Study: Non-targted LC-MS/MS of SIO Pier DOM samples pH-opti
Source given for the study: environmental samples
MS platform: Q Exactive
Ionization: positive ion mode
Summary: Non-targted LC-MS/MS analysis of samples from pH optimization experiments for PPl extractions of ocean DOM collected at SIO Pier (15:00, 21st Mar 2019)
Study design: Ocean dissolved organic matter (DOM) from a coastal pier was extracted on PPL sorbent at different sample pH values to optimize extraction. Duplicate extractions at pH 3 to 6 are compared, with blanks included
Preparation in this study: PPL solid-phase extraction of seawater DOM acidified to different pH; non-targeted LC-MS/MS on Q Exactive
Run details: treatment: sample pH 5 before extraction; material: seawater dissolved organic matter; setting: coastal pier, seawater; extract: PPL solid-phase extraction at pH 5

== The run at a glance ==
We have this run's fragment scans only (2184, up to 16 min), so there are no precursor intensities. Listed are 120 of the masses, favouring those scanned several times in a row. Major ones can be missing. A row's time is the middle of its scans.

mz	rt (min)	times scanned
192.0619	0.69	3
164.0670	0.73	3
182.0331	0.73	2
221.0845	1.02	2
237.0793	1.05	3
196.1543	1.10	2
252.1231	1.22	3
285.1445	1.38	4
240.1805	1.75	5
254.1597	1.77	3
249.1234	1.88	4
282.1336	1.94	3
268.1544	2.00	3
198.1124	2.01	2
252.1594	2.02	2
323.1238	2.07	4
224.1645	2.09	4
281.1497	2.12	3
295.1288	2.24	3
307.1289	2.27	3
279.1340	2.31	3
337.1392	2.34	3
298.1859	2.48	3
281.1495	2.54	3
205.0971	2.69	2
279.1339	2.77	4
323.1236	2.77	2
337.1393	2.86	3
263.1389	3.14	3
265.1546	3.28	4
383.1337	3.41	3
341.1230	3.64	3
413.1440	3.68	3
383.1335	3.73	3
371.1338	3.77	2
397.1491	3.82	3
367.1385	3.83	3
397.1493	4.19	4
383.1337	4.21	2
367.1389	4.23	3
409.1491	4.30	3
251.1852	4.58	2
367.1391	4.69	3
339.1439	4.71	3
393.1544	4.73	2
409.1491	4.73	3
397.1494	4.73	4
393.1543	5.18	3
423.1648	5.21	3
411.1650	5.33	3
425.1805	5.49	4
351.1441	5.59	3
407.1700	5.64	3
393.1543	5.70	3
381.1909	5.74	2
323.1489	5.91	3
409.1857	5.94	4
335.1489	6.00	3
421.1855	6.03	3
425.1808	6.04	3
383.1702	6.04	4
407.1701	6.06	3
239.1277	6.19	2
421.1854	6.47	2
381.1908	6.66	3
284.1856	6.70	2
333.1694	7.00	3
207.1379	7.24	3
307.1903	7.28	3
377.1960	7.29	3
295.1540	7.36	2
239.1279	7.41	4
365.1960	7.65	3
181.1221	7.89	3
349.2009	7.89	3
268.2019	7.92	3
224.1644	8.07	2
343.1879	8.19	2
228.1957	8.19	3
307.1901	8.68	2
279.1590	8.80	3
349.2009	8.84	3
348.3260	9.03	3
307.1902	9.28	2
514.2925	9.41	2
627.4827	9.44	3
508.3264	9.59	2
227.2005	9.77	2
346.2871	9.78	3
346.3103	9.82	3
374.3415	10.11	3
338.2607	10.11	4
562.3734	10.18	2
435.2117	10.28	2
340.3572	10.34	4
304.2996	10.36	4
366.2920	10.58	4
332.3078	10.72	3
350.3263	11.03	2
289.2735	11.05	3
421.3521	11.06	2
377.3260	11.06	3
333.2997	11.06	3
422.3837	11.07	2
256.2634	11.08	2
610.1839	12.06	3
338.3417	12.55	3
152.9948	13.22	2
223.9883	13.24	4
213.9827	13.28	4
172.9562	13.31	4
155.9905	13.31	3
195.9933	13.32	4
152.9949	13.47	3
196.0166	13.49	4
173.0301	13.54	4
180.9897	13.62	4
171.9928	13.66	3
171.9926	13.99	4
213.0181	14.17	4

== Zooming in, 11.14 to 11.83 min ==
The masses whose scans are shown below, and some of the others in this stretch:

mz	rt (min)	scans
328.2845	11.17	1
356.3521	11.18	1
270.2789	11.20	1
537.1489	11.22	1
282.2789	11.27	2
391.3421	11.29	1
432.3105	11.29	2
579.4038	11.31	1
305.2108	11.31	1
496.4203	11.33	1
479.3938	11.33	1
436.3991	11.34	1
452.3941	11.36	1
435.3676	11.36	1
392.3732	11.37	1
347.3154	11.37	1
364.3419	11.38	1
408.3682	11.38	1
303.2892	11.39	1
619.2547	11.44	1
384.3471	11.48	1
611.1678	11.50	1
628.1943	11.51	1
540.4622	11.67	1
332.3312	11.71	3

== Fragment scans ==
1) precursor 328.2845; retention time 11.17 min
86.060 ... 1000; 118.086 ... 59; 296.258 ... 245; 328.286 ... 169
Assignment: The ion is C19H38NO3+.
Annotated peaks:
  86.060: C4H8NO+
  118.086: C5H12NO2+
  296.258: C18H34NO2+ loss of CH4O
  328.286: C19H38NO3+ (precursor)

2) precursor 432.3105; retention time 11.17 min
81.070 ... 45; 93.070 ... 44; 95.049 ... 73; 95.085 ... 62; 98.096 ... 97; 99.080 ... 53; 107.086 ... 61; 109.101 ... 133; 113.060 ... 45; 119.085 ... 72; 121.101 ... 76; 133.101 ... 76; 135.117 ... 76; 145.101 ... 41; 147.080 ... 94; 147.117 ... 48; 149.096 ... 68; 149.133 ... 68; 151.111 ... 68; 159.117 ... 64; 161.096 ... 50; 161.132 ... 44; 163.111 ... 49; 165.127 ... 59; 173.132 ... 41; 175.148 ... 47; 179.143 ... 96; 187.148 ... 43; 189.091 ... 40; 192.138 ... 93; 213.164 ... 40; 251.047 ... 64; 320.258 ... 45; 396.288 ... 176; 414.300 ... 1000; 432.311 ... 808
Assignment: The ion is C26H42NO4+.
Annotated peaks:
  81.070: C6H9+
  93.070: C7H9+
  95.049: C6H7O+
  95.085: C7H11+
  98.096: C6H12N+
  99.080: C6H11O+
  107.086: C8H11+
  109.101: C8H13+
  113.060: C6H9O2+
  119.085: C9H11+
  121.101: C9H13+
  133.101: C10H13+
  135.117: C10H15+
  145.101: C11H13+
  147.080: C10H11O+
  147.117: C11H15+
  149.096: C10H13O+
  149.133: C11H17+
  151.111: C10H15O+
  159.117: C12H15+
  161.096: C11H13O+
  161.132: C12H17+
  163.111: C11H15O+
  165.127: C11H17O+
  173.132: C13H17+
  175.148: C13H19+
  179.143: C12H19O+
  187.148: C14H19+
  189.091: C12H13O2+
  192.138: C12H18NO+
  213.164: C16H21+
  320.258: C20H34NO2+ loss of C6H8O2
  396.288: C26H38NO2+ loss of 2 H2O
  414.300: C26H40NO3+ loss of H2O
  432.311: C26H42NO4+ (precursor)

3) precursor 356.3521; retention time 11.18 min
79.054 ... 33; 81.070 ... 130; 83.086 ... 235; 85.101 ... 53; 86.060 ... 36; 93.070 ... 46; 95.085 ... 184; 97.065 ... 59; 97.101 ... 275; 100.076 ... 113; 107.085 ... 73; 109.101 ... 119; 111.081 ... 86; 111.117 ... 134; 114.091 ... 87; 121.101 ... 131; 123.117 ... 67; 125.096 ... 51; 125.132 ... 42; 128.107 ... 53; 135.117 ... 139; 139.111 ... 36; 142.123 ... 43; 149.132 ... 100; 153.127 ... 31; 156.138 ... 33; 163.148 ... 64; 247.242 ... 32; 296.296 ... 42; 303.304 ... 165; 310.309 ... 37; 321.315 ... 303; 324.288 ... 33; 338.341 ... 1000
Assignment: The ion is C22H46NO2+. Class: Fatty Acyls.
Annotated peaks:
  81.070: C6H9+
  83.086: C6H11+
  85.101: C6H13+
  93.070: C7H9+
  95.085: C7H11+
  97.065: C6H9O+
  97.101: C7H13+
  100.076: C5H10NO+
  107.085: C8H11+
  109.101: C8H13+
  111.081: C7H11O+
  111.117: C8H15+
  114.091: C6H12NO+
  121.101: C9H13+
  123.117: C9H15+
  125.096: C8H13O+
  125.132: C9H17+
  128.107: C7H14NO+
  135.117: C10H15+
  142.123: C8H16NO+
  149.132: C11H17+
  163.148: C12H19+
  303.304: C22H39+ loss of 2 H2O + NH3
  321.315: C22H41O+ loss of H2O + NH3
  338.341: C22H44NO+ loss of H2O

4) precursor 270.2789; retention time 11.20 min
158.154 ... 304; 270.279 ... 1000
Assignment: The ion is C17H36NO+.
Chance of each structure for C17H35NO [M+H]+:
  N-octylnonanamide, CCCCCCCCNC(=O)CCCCCCCC (21%)
  not listed (79%)
Annotated peaks:
  158.154: C9H20NO+ loss of C8H16
  270.279: C17H36NO+ (precursor)

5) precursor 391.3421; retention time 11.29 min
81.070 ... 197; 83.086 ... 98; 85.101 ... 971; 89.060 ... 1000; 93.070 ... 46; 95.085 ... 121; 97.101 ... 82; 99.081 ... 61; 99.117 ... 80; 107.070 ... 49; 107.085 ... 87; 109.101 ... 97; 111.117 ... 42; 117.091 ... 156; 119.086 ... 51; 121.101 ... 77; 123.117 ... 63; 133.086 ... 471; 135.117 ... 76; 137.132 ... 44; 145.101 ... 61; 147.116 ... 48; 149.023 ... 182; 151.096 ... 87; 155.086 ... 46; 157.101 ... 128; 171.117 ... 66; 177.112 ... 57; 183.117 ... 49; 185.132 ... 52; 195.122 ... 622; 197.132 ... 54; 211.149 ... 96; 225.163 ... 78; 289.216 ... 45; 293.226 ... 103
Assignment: [M+H]+ of C22H46O5; a weak lead is 2-[2-[2-(2-tetradecoxyethoxy)ethoxy]ethoxy]ethanol, CCCCCCCCCCCCCCOCCOCCOCCOCCO or something close to it.
Chance of each structure for C22H46O5 [M+H]+:
  2-[2-[2-(2-tetradecoxyethoxy)ethoxy]ethoxy]ethanol, CCCCCCCCCCCCCCOCCOCCOCCOCCO (37%)
  not listed (63%)
Annotated peaks:
  81.070: C6H9+
  83.086: C6H11+
  85.101: C6H13+
  93.070: C7H9+
  95.085: C7H11+
  97.101: C7H13+
  99.081: C6H11O+
  99.117: C7H15+
  107.070: C4H11O3+
  107.085: C8H11+
  109.101: C8H13+
  111.117: C8H15+
  117.091: C6H13O2+
  119.086: C9H11+
  121.101: C9H13+
  123.117: C9H15+
  135.117: C10H15+
  137.132: C10H17+
  145.101: C11H13+
  147.116: C11H15+
  151.096: C6H15O4+
  195.122: C8H19O5+ loss of C14H28

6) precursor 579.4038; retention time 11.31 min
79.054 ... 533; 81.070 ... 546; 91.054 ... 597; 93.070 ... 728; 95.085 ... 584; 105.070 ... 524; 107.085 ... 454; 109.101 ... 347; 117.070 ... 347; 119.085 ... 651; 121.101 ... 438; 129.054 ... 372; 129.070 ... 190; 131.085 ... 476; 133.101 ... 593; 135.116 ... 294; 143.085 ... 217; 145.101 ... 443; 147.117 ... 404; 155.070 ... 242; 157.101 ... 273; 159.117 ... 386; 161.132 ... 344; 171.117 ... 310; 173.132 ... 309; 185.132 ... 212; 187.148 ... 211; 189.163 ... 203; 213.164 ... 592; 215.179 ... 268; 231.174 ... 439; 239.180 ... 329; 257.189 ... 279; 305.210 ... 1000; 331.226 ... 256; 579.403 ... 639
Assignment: Formula C37H54O5 ([M+H]+), rings plus double bonds: 11. No structure assigned.
Annotated peaks:
  79.054: C6H7+
  81.070: C6H9+
  91.054: C7H7+
  93.070: C7H9+
  95.085: C7H11+
  105.070: C8H9+
  107.085: C8H11+
  109.101: C8H13+
  117.070: C9H9+
  119.085: C9H11+
  121.101: C9H13+
  129.054: C6H9O3+
  129.070: C10H9+
  131.085: C10H11+
  133.101: C10H13+
  135.116: C10H15+
  143.085: C11H11+
  145.101: C11H13+
  147.117: C11H15+
  155.070: C8H11O3+
  157.101: C12H13+
  159.117: C12H15+
  161.132: C12H17+
  171.117: C13H15+
  173.132: C13H17+
  185.132: C14H17+
  187.148: C14H19+
  189.163: C14H21+
  213.164: C16H21+
  215.179: C16H23+
  231.174: C16H23O+
  257.189: C18H25O+
  305.210: C19H29O3+
  331.226: C21H31O3+
  579.403: C37H55O5+ (precursor)

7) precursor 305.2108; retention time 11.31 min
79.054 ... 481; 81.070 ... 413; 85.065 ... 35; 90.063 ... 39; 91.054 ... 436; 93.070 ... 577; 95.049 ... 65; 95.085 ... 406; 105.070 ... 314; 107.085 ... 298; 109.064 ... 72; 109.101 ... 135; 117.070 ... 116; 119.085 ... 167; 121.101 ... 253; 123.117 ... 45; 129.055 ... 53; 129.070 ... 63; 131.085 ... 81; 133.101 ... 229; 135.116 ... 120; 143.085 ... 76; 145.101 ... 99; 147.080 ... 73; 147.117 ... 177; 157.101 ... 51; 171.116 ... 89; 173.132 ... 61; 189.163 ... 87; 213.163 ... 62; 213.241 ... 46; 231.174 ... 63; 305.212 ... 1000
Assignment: The ion is C19H29O3+.
Annotated peaks:
  79.054: C6H7+
  81.070: C6H9+
  85.065: C5H9O+
  91.054: C7H7+
  93.070: C7H9+
  95.049: C6H7O+
  95.085: C7H11+
  105.070: C8H9+
  107.085: C8H11+ loss of C11H18O3
  109.064: C7H9O+ loss of C12H20O2
  109.101: C8H13+ loss of C11H16O3
  117.070: C9H9+ loss of C10H20O3
  119.085: C9H11+ loss of C10H18O3
  121.101: C9H13+ loss of C10H16O3
  123.117: C9H15+ loss of C10H14O3
  129.055: C6H9O3+ loss of C13H20
  129.070: C10H9+ loss of C9H20O3
  131.085: C10H11+ loss of C9H18O3
  133.101: C10H13+ loss of C9H16O3
  135.116: C10H15+ loss of C9H14O3
  143.085: C11H11+ loss of C8H18O3
  145.101: C11H13+ loss of C8H16O3
  147.080: C10H11O+ loss of C9H18O2
  147.117: C11H15+ loss of C8H14O3
  157.101: C12H13+ loss of C7H16O3
  171.116: C13H15+ loss of C6H14O3
  173.132: C13H17+ loss of C6H12O3
  189.163: C14H21+ loss of C5H8O3
  213.163: C16H21+ loss of C3H8O3
  231.174: C16H23O+ loss of C3H6O2
  305.212: C19H29O3+ (precursor)

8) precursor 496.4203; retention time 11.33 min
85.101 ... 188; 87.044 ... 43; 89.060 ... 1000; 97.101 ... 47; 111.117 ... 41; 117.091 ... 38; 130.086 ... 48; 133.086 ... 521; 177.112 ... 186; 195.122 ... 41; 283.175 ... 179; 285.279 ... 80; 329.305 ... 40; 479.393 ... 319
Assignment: [M+NH4]+ of C26H54O7; a weak lead is 3,6,9,12,15,18-Hexaoxadotriacontan-1-ol, CCCCCCCCCCCCCCOCCOCCOCCOCCOCCOCCO or something close to it. Class: Organooxygen compounds.
Annotated peaks:
  85.101: C6H13+
  87.044: C4H7O2+
  97.101: C7H13+
  111.117: C8H15+
  195.122: C8H19O5+
  283.175: C12H27O7+
  479.393: C26H55O7+ loss of NH3

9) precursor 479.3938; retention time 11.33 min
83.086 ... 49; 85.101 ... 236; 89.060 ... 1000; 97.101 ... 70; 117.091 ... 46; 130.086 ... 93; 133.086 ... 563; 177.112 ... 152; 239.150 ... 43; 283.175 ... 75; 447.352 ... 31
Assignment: Elutes with scan 8, and together they fit one molecule, C26H54O7, as [M+NH4]+ there and [M+H]+ here. That would make the ion C26H55O7+.
Chance of each structure for C26H54O7 [M+H]+:
  3,6,9,12,15,18-Hexaoxadotriacontan-1-ol, CCCCCCCCCCCCCCOCCOCCOCCOCCOCCOCCO (29%)
  CCCCCCCCCCCCC(C)OCCOCCOCCOCCOCCOCCO (in silico) (5%)
  not listed (66%)
Annotated peaks:
  83.086: C6H11+
  85.101: C6H13+
  97.101: C7H13+
  117.091: C6H13O2+
  283.175: C12H27O7+ loss of C14H28

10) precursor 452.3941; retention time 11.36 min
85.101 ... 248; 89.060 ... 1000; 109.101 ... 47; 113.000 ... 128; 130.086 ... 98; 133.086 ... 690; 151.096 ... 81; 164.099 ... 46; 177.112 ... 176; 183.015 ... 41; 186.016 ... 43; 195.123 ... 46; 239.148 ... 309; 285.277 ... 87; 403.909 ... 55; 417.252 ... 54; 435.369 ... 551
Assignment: [M+NH4]+ of C24H50O6; probably CCCCCCCCCCCCCCOCCOCCOCCOCCOCCO or a near isomer.
Annotated peaks:
  85.101: C6H13+
  109.101: C8H13+
  151.096: C6H15O4+
  195.123: C8H19O5+
  239.148: C10H23O6+
  435.369: C24H51O6+ loss of NH3

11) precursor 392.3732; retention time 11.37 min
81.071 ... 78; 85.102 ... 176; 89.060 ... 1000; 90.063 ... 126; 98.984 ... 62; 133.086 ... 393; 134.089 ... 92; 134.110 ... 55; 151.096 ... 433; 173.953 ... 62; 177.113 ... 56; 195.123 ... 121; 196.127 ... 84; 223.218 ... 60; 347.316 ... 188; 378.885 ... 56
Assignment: Likely formula C22H46O4 ([M+NH4]+, ion C22H50NO4+). Class: Organooxygen compounds.
Chance of each structure for C22H46O4 [M+NH4]+:
  2-[2-(2-hexadecoxyethoxy)ethoxy]ethanol, CCCCCCCCCCCCCCCCOCCOCCOCCO (50%)
  not listed (50%)
Annotated peaks:
  81.071: C6H9+
  85.102: C6H13+
  151.096: C6H15O4+
  347.316: C20H43O4+ loss of C2H7N

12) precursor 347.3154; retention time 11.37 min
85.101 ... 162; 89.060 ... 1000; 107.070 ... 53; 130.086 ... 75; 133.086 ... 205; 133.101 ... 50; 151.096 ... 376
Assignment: The ion is C20H43O4+. Class: Organooxygen compounds.
Annotated peaks:
  85.101: C6H13+
  107.070: C4H11O3+
  133.101: C10H13+
  151.096: C6H15O4+ loss of C14H28

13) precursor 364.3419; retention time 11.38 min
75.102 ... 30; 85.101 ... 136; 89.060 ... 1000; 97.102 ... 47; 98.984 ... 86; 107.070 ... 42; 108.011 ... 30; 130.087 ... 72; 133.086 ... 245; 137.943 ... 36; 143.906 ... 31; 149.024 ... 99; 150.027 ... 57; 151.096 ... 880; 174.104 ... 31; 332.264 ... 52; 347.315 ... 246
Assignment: [M+NH4]+ of C20H42O4; a weak lead is 2-[2-(2-tetradecoxyethoxy)ethoxy]ethanol, CCCCCCCCCCCCCCOCCOCCOCCO or something close to it.
Annotated peaks:
  85.101: C6H13+
  97.102: C7H13+
  107.070: C4H11O3+
  151.096: C6H15O4+
  347.315: C20H43O4+ loss of NH3

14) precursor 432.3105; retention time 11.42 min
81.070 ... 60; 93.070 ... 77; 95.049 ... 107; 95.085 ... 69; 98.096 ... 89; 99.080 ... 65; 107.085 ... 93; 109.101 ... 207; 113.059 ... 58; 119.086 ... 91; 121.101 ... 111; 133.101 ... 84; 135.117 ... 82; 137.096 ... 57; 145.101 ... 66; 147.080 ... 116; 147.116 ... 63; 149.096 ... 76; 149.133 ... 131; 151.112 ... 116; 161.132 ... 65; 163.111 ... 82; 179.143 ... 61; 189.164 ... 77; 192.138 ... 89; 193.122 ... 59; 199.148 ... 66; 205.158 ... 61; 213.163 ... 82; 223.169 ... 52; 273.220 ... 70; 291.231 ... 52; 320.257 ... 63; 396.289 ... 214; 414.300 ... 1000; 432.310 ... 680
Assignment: The ion is C26H42NO4+.
Annotated peaks:
  81.070: C6H9+
  93.070: C7H9+
  95.049: C6H7O+
  95.085: C7H11+
  98.096: C6H12N+
  99.080: C6H11O+
  107.085: C8H11+
  109.101: C8H13+
  113.059: C6H9O2+
  119.086: C9H11+
  121.101: C9H13+
  133.101: C10H13+
  135.117: C10H15+
  137.096: C9H13O+
  145.101: C11H13+
  147.080: C10H11O+
  147.116: C11H15+
  149.096: C10H13O+
  149.133: C11H17+
  151.112: C10H15O+
  161.132: C12H17+
  163.111: C11H15O+
  179.143: C12H19O+
  189.164: C14H21+
  192.138: C12H18NO+
  193.122: C12H17O2+
  199.148: C15H19+
  205.158: C14H21O+
  213.163: C16H21+
  223.169: C14H23O2+
  273.220: C19H29O+ loss of C7H13NO3
  291.231: C19H31O2+ loss of C7H11NO2
  396.289: C26H38NO2+ loss of 2 H2O
  414.300: C26H40NO3+ loss of H2O
  432.310: C26H42NO4+ (precursor)

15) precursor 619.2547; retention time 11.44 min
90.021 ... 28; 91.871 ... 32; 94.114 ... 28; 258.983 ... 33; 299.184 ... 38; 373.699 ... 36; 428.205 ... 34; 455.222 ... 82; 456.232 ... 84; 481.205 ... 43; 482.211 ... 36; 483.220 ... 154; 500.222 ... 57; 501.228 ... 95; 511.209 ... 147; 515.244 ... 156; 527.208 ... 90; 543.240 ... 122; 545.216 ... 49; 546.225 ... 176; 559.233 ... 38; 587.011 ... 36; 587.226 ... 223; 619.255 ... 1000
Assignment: Likely formula C36H34N4O6 ([M+H]+, ion C36H35N4O6+).
Annotated peaks:
  456.232: C33H30NO+ loss of C3H5N3O5
  481.205: C34H27NO2+•
  482.211: C34H28NO2+ loss of C2H7N3O4
  483.220: C34H29NO2+•
  500.222: C34H30NO3+ loss of C2H5N3O3
  511.209: C30H29N3O5+•
  515.244: C33H31N4O2+ loss of C3H4O4
  527.208: C33H27N4O3+ loss of C3H8O3
  543.240: C34H31N4O3+ loss of C2H4O3
  545.216: C33H29N4O4+ loss of C3H6O2
  546.225: C33H30N4O4+•
  559.233: C34H31N4O4+ loss of C2H4O2
  619.255: C36H35N4O6+ (precursor)

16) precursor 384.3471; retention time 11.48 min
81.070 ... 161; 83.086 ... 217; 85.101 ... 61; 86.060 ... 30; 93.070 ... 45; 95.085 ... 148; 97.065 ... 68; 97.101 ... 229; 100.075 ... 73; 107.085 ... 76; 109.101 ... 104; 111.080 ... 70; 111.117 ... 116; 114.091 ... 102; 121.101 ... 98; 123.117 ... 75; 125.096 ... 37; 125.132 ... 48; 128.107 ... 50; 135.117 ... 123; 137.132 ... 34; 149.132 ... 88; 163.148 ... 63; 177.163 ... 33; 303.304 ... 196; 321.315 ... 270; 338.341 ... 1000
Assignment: Likely formula C23H45NO3 ([M+H]+, ion C23H46NO3+).
Chance of each structure for C23H45NO3 [M+H]+:
  23-amino-23-oxotricosanoic acid, NC(=O)CCCCCCCCCCCCCCCCCCCCCC(=O)O (14%)
  not listed (86%)
Annotated peaks:
  81.070: C6H9+
  83.086: C6H11+
  85.101: C6H13+
  93.070: C7H9+
  95.085: C7H11+
  97.065: C6H9O+
  97.101: C7H13+
  100.075: C5H10NO+
  107.085: C8H11+
  109.101: C8H13+
  111.080: C7H11O+
  111.117: C8H15+
  114.091: C6H12NO+
  121.101: C9H13+
  123.117: C9H15+
  125.132: C9H17+
  128.107: C7H14NO+
  135.117: C10H15+
  149.132: C11H17+
  163.148: C12H19+
  303.304: C22H39+
  321.315: C22H41O+ loss of CH5NO2
  338.341: C22H44NO+ loss of CH2O2

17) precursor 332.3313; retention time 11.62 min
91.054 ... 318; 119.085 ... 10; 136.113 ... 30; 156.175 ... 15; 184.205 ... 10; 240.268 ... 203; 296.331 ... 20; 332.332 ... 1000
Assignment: The ion is C23H42N+.
Annotated peaks:
  91.054: C7H7+
  136.113: C9H14N+ loss of C14H28
  156.175: C10H22N+ loss of C13H20
  240.268: C16H34N+ loss of C7H8
  332.332: C23H42N+ (precursor)

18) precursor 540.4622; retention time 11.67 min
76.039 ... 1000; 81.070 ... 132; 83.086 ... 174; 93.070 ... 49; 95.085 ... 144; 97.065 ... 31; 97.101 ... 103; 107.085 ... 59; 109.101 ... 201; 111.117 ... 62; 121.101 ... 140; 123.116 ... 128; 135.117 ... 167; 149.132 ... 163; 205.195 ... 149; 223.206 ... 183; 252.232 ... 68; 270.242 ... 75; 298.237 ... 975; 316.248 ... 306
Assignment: The ion is C32H62NO5+.
Annotated peaks:
  76.039: C2H6NO2+
  81.070: C6H9+
  83.086: C6H11+
  93.070: C7H9+
  95.085: C7H11+
  97.101: C7H13+
  107.085: C8H11+
  109.101: C8H13+
  111.117: C8H15+
  121.101: C9H13+
  123.116: C9H15+
  135.117: C10H15+
  149.132: C11H17+
  205.195: C15H25+
  223.206: C15H27O+
  252.232: C16H30NO+
  270.242: C16H32NO2+
  298.237: C17H32NO3+
  316.248: C17H34NO4+

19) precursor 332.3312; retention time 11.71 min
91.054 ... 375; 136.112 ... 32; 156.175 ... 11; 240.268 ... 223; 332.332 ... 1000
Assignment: The ion is C23H42N+.
Annotated peaks:
  91.054: C7H7+
  136.112: C9H14N+ loss of C14H28
  240.268: C16H34N+ loss of C7H8
  332.332: C23H42N+ (precursor)

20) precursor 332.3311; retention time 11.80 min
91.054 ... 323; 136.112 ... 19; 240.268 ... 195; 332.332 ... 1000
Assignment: Benzyl-dimethyl-tetradecylammonium, CCCCCCCCCCCCCC[N+](C)(C)Cc1ccccc1 or a close isomer (C23H42N, [M]+).
Annotated peaks:
  91.054: C7H7+
  136.112: C9H14N+ loss of C14H28
  240.268: C16H34N+ loss of C7H8
  332.332: C23H42N+ (precursor)

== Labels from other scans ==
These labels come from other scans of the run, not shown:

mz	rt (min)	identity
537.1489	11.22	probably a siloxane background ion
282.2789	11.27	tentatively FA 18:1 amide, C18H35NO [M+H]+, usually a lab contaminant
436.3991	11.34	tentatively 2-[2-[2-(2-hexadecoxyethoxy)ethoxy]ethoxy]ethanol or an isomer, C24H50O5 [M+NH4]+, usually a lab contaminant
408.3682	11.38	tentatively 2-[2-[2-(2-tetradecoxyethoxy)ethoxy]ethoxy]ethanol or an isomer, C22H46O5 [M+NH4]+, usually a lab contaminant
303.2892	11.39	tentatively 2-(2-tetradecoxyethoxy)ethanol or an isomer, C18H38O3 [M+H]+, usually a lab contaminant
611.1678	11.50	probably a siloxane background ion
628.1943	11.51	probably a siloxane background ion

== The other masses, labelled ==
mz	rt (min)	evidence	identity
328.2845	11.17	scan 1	C19H38NO3+
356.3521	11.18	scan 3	C22H46NO2+
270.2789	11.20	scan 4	C17H36NO+
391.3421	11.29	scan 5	tentatively 2-[2-[2-(2-tetradecoxyethoxy)ethoxy]ethoxy]ethanol or an isomer, C22H46O5 [M+H]+, usually a lab contaminant
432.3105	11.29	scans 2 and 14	C26H42NO4+
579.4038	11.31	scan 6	probably C37H54O5 [M+H]+
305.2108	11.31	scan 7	C19H29O3+
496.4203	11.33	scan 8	tentatively 3,6,9,12,15,18-Hexaoxadotriacontan-1-ol or an isomer, C26H54O7 [M+NH4]+, usually a lab contaminant
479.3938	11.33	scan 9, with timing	probably [M+H]+ of the molecule that gives 496.4203 (tentatively 3,6,9,12,15,18-Hexaoxadotriacontan-1-ol or an isomer), usually a lab contaminant
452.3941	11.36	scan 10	likely CCCCCCCCCCCCCCOCCOCCOCCOCCOCCO or an isomer, C24H50O6 [M+NH4]+, usually a lab contaminant
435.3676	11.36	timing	probably [M+H]+ of the molecule that gives 452.3941 (likely CCCCCCCCCCCCCCOCCOCCOCCOCCOCCO or an isomer), usually a lab contaminant
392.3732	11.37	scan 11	probably C22H46O4 [M+NH4]+
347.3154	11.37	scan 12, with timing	probably [M+H]+ of the molecule that gives 364.3419 (tentatively 2-[2-(2-tetradecoxyethoxy)ethoxy]ethanol or an isomer), usually a lab contaminant
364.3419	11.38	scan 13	tentatively 2-[2-(2-tetradecoxyethoxy)ethoxy]ethanol or an isomer, C20H42O4 [M+NH4]+, usually a lab contaminant
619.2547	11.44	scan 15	probably C36H34N4O6 [M+H]+
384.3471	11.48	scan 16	probably C23H45NO3 [M+H]+
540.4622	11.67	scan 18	C32H62NO5+
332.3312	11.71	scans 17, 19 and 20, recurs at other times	Benzyl-dimethyl-tetradecylammonium or an isomer, C23H42N [M]+, usually a lab contaminant (perhaps background, or a peak's tail)

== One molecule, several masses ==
- At 11.33 min, 2 masses probably come from one molecule, tentatively 3,6,9,12,15,18-Hexaoxadotriacontan-1-ol or an isomer (C26H54O7), usually a lab contaminant: 496.4203 [M+NH4]+ and 479.3938 [M+H]+.
- At 11.36 min, 2 masses probably come from one molecule, likely CCCCCCCCCCCCCCOCCOCCOCCOCCOCCO or an isomer (C24H50O6), usually a lab contaminant: 452.3941 [M+NH4]+ and 435.3676 [M+H]+.
- At 11.38 min, 2 masses probably come from one molecule, tentatively 2-[2-(2-tetradecoxyethoxy)ethoxy]ethanol or an isomer (C20H42O4), usually a lab contaminant: 364.3419 [M+NH4]+ and 347.3154 [M+H]+.